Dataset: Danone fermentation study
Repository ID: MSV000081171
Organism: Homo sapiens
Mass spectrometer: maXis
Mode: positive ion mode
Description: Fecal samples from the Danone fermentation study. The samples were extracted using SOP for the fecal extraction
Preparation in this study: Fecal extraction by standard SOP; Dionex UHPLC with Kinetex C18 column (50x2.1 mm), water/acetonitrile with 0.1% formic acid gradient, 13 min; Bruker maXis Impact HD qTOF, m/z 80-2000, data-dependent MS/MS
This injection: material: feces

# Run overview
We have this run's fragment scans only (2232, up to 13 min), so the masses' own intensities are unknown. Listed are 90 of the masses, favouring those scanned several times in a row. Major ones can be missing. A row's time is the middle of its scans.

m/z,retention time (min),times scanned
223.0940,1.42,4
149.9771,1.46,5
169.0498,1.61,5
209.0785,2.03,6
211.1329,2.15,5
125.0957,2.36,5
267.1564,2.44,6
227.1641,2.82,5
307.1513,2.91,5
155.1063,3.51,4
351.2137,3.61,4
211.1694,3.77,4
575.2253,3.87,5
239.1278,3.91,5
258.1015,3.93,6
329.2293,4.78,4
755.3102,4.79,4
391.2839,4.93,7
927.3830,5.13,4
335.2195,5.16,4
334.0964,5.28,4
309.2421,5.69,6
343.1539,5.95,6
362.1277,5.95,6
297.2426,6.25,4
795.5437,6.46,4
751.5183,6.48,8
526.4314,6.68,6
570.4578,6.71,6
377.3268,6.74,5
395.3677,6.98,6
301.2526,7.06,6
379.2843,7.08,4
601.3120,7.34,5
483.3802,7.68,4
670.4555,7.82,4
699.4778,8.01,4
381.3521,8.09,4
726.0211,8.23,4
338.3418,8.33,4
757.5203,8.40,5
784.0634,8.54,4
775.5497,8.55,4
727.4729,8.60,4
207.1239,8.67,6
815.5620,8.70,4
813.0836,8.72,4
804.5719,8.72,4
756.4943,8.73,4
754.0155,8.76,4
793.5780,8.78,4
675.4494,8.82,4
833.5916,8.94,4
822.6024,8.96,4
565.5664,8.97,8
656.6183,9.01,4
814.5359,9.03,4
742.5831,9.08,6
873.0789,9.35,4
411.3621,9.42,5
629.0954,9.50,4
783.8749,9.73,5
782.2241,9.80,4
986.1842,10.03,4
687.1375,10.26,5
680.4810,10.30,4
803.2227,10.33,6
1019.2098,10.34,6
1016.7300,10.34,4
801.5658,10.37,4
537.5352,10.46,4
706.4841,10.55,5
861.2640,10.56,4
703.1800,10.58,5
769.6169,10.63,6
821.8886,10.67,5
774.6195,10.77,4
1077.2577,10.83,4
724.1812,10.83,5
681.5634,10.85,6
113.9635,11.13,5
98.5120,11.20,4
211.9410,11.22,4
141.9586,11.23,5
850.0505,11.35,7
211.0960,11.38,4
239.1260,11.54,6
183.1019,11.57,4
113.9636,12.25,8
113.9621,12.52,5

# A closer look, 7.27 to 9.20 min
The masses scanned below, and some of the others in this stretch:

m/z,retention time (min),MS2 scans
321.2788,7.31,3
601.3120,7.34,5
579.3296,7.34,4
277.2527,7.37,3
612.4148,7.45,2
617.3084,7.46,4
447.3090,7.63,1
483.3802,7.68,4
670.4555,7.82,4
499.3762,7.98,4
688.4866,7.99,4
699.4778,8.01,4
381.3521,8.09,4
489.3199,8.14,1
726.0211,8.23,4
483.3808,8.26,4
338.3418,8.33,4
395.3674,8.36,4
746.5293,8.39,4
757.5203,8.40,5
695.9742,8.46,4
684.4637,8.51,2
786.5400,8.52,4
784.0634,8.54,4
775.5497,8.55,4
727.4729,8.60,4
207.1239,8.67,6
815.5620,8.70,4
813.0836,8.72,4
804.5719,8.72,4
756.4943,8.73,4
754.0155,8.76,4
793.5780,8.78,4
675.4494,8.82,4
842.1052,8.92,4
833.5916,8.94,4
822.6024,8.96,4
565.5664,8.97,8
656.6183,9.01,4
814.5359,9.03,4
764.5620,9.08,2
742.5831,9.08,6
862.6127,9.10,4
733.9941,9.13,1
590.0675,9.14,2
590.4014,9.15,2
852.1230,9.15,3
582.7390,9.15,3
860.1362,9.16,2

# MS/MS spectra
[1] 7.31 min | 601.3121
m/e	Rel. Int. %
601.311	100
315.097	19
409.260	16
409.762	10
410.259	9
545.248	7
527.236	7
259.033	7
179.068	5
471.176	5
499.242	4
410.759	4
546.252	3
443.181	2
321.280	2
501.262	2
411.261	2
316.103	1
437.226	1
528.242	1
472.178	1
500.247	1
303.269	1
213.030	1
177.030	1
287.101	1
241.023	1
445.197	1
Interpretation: C28H51NaO10P+; most likely C28H51O10P as [M+Na]+. No structure assigned. This scan alone may not settle the call. Confidence 0.79.
Peaks: 177.030: C4H11NaO4P+ | 179.068: C8H12NaO3+ | 241.023: C8H11NaO5P+ | 259.033: C8H13NaO6P+ | 287.101: C11H21NaO5P+ | 303.269: C21H35O+ | 315.097: C12H21NaO6P+ | 321.280: C21H37O2+ | 409.260: C23H37O6+ | 410.259: C23H39O4P+• | 437.226: C18H39NaO8P+ | 443.181: C19H33NaO8P+ | 471.176: C20H33NaO9P+ | 499.242: C23H41NaO8P+ | 501.262: C25H42O8P+ | 527.236: C24H41NaO9P+ (loss of C4H10O) | 545.248: C24H43NaO10P+ (loss of C4H8) | 601.311: precursor

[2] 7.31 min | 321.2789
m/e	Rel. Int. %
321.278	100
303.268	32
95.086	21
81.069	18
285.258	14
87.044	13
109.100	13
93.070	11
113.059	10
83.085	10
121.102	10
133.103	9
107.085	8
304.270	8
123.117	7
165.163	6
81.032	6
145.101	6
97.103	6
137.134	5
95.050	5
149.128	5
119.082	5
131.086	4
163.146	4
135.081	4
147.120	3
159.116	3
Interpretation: Tentatively the lipid FA 21:3 (C21H36O2, [M+H]+). Confidence 0.56.
Peaks: 81.069: C6H9+ | 83.085: C6H11+ | 87.044: C4H7O2+ | 93.070: C7H9+ | 95.050: C6H7O+ | 95.086: C7H11+ | 107.085: C8H11+ | 113.059: C6H9O2+ | 121.102: C9H13+ | 123.117: C9H15+ | 131.086: C10H11+ | 135.081: C9H11O+ | 145.101: C11H13+ | 159.116: C12H15+ | 165.163: C12H21+ | 285.258: C21H33+ (loss of 2 H2O) | 303.268: C21H35O+ (loss of H2O) | 321.278: precursor

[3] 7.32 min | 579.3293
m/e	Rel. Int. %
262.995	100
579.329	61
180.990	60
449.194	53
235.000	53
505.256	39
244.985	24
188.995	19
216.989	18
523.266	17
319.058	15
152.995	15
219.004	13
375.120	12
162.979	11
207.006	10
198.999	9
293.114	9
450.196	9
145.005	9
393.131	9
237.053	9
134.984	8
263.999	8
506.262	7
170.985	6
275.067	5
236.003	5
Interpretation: Appears at about the same time as scan 1, and the two masses fit one molecule, C28H51O10P, as [M+Na]+ there and [M+H]+ here. So this ion is probably C28H52O10P+.
Peaks: 134.984: C3H4O4P+ | 145.005: C5H6O3P+ | 152.995: C3H6O5P+ | 162.979: C4H4O5P+ | 170.985: C6H4O4P+ | 180.990: C4H6O6P+ | 188.995: C6H6O5P+ | 207.006: C6H8O6P+ | 216.989: C7H6O6P+ | 235.000: C7H8O7P+ | 237.053: C8H14O6P+ | 244.985: C8H6O7P+ | 262.995: C8H8O8P+ | 275.067: C11H16O6P+ | 293.114: C12H22O6P+ | 393.131: C16H26O9P+ | 449.194: C20H34O9P+ | 505.256: C24H42O9P+ (loss of C4H10O) | 523.266: C24H44O10P+ (loss of C4H8) | 579.329: precursor

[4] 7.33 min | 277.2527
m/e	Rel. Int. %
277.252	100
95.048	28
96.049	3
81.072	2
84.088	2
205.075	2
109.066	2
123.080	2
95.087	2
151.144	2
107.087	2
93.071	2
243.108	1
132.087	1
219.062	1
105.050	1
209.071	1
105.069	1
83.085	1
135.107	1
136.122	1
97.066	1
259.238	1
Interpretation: C19H33O+; most likely C19H32O as [M+H]+. No structure assigned. This scan alone may not settle the call. Confidence 0.89.
Peaks: 83.085: C6H11+ | 93.071: C7H9+ | 95.048: C6H7O+ | 109.066: C7H9O+ | 123.080: C8H11O+ | 277.252: precursor
Possible structures for C19H32O [M+H]+ (probability): 0.25 3-tridecylphenol, CCCCCCCCCCCCCc1cccc(O)c1 | 0.04 2-[(E)-pentadec-1-enyl]furan, CCCCCCCCCCCCCC=Cc1ccco1 | 0.71 not listed

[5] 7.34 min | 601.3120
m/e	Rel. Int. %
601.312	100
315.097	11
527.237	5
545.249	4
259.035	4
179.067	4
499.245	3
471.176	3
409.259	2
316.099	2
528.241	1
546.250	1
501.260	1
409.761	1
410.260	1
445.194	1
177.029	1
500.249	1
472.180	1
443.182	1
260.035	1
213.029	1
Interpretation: C28H51NaO10P+; most likely C28H51O10P as [M+Na]+. No structure assigned. Confidence 0.83.
Peaks: 177.029: C4H11NaO4P+ | 179.067: C8H12NaO3+ | 213.029: C7H11NaO4P+ | 259.035: C8H13NaO6P+ | 315.097: C12H21NaO6P+ | 409.259: C23H37O6+ | 443.182: C19H33NaO8P+ | 471.176: C20H33NaO9P+ | 527.237: C24H41NaO9P+ (loss of C4H10O) | 545.249: C24H43NaO10P+ (loss of C4H8) | 601.312: precursor

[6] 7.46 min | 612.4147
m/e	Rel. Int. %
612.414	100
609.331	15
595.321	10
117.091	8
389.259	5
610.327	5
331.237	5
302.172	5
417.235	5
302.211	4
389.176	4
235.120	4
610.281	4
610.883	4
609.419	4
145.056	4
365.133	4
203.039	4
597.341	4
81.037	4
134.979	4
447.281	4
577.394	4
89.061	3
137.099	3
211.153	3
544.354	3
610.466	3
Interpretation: Losses from the precursor: C5H8 to 544.354. By mass alone: 117.091 C6H13O2+.

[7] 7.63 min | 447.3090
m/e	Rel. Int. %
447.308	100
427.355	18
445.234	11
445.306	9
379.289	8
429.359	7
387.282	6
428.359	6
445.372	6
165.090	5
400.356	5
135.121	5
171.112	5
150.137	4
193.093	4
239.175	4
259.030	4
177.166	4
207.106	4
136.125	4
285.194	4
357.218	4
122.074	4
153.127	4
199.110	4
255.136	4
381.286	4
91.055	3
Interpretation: Best ion formula, uncertain: C25H44NaO5+. This scan alone may not settle the call.

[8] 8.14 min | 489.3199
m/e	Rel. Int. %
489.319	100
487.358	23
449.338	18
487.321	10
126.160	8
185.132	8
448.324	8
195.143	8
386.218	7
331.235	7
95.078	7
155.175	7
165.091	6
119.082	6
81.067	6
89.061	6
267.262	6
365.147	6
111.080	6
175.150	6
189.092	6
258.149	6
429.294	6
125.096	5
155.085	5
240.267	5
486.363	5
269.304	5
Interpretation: By mass alone: 155.085 C12H11+, 125.096 C8H13O+.

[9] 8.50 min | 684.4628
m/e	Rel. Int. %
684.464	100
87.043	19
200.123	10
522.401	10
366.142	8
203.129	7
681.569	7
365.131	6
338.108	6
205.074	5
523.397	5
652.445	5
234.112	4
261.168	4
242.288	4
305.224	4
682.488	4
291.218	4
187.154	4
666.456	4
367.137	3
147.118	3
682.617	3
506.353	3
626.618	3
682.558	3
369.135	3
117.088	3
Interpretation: By mass alone: 87.043 C4H7O2+.

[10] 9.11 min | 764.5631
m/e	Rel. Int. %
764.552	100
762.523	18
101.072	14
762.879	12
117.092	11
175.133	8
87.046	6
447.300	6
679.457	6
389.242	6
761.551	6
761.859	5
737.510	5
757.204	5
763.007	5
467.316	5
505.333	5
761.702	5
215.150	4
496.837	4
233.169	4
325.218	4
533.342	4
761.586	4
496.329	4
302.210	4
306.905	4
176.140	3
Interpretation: Best ion formula, uncertain: C42H79NNaO9+. This ion alone may not settle the call.

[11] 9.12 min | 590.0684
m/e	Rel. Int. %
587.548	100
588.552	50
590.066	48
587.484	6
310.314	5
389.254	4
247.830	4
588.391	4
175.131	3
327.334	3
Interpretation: Likely inorganic or metal-containing ion. Confidence 0.80.

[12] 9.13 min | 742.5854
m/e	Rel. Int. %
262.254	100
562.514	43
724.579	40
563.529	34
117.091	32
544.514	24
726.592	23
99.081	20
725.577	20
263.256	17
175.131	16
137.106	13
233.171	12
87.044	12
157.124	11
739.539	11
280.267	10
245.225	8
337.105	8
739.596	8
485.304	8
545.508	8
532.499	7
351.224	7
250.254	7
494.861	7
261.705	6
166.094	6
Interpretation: C42H80NO9+; most likely C42H79NO9 as [M+H]+. No structure assigned.

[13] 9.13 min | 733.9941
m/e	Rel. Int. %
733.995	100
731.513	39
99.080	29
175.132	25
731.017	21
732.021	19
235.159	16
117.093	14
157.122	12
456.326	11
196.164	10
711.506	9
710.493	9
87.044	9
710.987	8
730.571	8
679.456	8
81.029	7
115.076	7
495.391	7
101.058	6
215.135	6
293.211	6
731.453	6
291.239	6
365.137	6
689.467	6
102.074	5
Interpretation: By mass alone: 157.122 C9H17O2+, 115.076 C6H11O2+, 87.044 C4H7O2+.

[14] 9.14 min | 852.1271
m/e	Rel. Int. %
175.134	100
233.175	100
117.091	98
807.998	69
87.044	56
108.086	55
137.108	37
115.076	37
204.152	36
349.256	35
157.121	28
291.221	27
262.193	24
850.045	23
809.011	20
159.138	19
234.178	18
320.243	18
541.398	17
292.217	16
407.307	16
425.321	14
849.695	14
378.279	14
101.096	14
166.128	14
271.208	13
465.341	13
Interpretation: By mass alone: 159.138 C9H19O2+, 137.108 C8H13N2+, 115.076 C6H11O2+, 101.096 C6H13O+, 87.044 C4H7O2+.

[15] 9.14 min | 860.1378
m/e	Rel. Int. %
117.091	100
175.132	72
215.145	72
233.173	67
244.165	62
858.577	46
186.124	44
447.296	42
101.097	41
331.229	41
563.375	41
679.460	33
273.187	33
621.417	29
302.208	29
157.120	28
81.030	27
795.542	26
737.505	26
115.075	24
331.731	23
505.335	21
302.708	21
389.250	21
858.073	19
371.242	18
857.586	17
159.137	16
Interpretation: By mass alone: 117.091 C6H13O2+, 101.097 C6H13O+.

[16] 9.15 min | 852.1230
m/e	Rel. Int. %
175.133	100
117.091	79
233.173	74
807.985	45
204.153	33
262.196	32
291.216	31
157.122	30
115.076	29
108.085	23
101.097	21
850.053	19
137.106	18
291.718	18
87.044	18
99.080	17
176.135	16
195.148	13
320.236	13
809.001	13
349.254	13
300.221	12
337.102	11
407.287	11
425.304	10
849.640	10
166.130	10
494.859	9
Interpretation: By mass alone: 157.122 C9H17O2+, 117.091 C6H13O2+, 115.076 C6H11O2+, 101.097 C6H13O+, 87.044 C4H7O2+.

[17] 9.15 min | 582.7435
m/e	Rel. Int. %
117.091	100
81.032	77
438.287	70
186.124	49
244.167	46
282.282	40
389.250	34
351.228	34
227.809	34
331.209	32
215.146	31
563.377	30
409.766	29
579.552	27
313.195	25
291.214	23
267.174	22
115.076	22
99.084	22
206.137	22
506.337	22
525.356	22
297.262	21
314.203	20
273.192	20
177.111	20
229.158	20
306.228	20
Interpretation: By mass alone: 117.091 C6H13O2+, 115.076 C6H11O2+.

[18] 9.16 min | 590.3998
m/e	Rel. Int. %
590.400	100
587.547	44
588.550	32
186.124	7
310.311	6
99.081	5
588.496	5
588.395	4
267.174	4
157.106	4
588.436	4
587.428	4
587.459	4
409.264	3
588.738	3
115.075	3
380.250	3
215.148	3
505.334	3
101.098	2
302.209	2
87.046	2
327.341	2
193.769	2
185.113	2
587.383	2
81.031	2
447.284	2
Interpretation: By mass alone: 115.075 C6H11O2+, 99.081 C6H11O+.

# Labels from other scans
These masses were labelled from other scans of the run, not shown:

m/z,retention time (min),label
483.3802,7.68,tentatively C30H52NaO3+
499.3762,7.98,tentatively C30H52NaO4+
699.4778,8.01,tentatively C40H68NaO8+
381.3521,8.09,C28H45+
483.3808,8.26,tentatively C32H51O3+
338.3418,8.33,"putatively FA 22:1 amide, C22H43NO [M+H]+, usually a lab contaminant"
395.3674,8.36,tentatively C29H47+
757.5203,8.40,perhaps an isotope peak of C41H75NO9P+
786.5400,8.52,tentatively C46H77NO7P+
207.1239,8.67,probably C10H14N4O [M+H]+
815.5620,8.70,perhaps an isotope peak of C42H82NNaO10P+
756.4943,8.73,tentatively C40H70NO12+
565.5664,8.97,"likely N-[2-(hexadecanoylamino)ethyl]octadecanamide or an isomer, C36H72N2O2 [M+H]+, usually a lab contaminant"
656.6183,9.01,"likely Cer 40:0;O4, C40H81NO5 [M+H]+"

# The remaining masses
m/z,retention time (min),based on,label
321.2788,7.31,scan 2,"tentatively FA 21:3, C21H36O2 [M+H]+"
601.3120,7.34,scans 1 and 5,probably C28H51O10P [M+Na]+
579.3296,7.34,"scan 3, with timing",probably [M+H]+ of the molecule that gives 601.3120 (C28H51O10P)
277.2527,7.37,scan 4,probably C19H32O [M+H]+
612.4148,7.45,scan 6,not assigned
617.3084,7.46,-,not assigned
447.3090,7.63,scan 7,tentatively C25H44NaO5+
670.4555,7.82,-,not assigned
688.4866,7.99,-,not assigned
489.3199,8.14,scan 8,not assigned
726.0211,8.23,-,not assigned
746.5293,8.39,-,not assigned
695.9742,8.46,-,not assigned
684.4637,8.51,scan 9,not assigned
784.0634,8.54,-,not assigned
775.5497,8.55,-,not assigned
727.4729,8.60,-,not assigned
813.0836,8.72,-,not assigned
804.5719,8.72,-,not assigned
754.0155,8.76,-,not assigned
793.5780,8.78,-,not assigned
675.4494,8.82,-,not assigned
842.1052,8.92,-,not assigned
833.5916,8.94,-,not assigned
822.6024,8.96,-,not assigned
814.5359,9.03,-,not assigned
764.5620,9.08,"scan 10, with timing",probably [M+Na]+ of the molecule that gives 742.5831 (C42H79NO9)
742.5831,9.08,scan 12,probably C42H79NO9 [M+H]+
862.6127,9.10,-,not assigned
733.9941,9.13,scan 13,not assigned
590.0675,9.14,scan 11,probably an inorganic or metal-containing ion
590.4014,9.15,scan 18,not assigned
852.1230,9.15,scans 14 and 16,not assigned
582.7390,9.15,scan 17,not assigned
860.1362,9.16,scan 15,not assigned

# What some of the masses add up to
- At 7.34 min, 2 masses probably come from one molecule, C28H51O10P: 601.3120 [M+Na]+ and 579.3296 [M+H]+.
- At 9.08 min, 2 masses probably come from one molecule, C42H79NO9: 742.5831 [M+H]+ and 764.5620 [M+Na]+.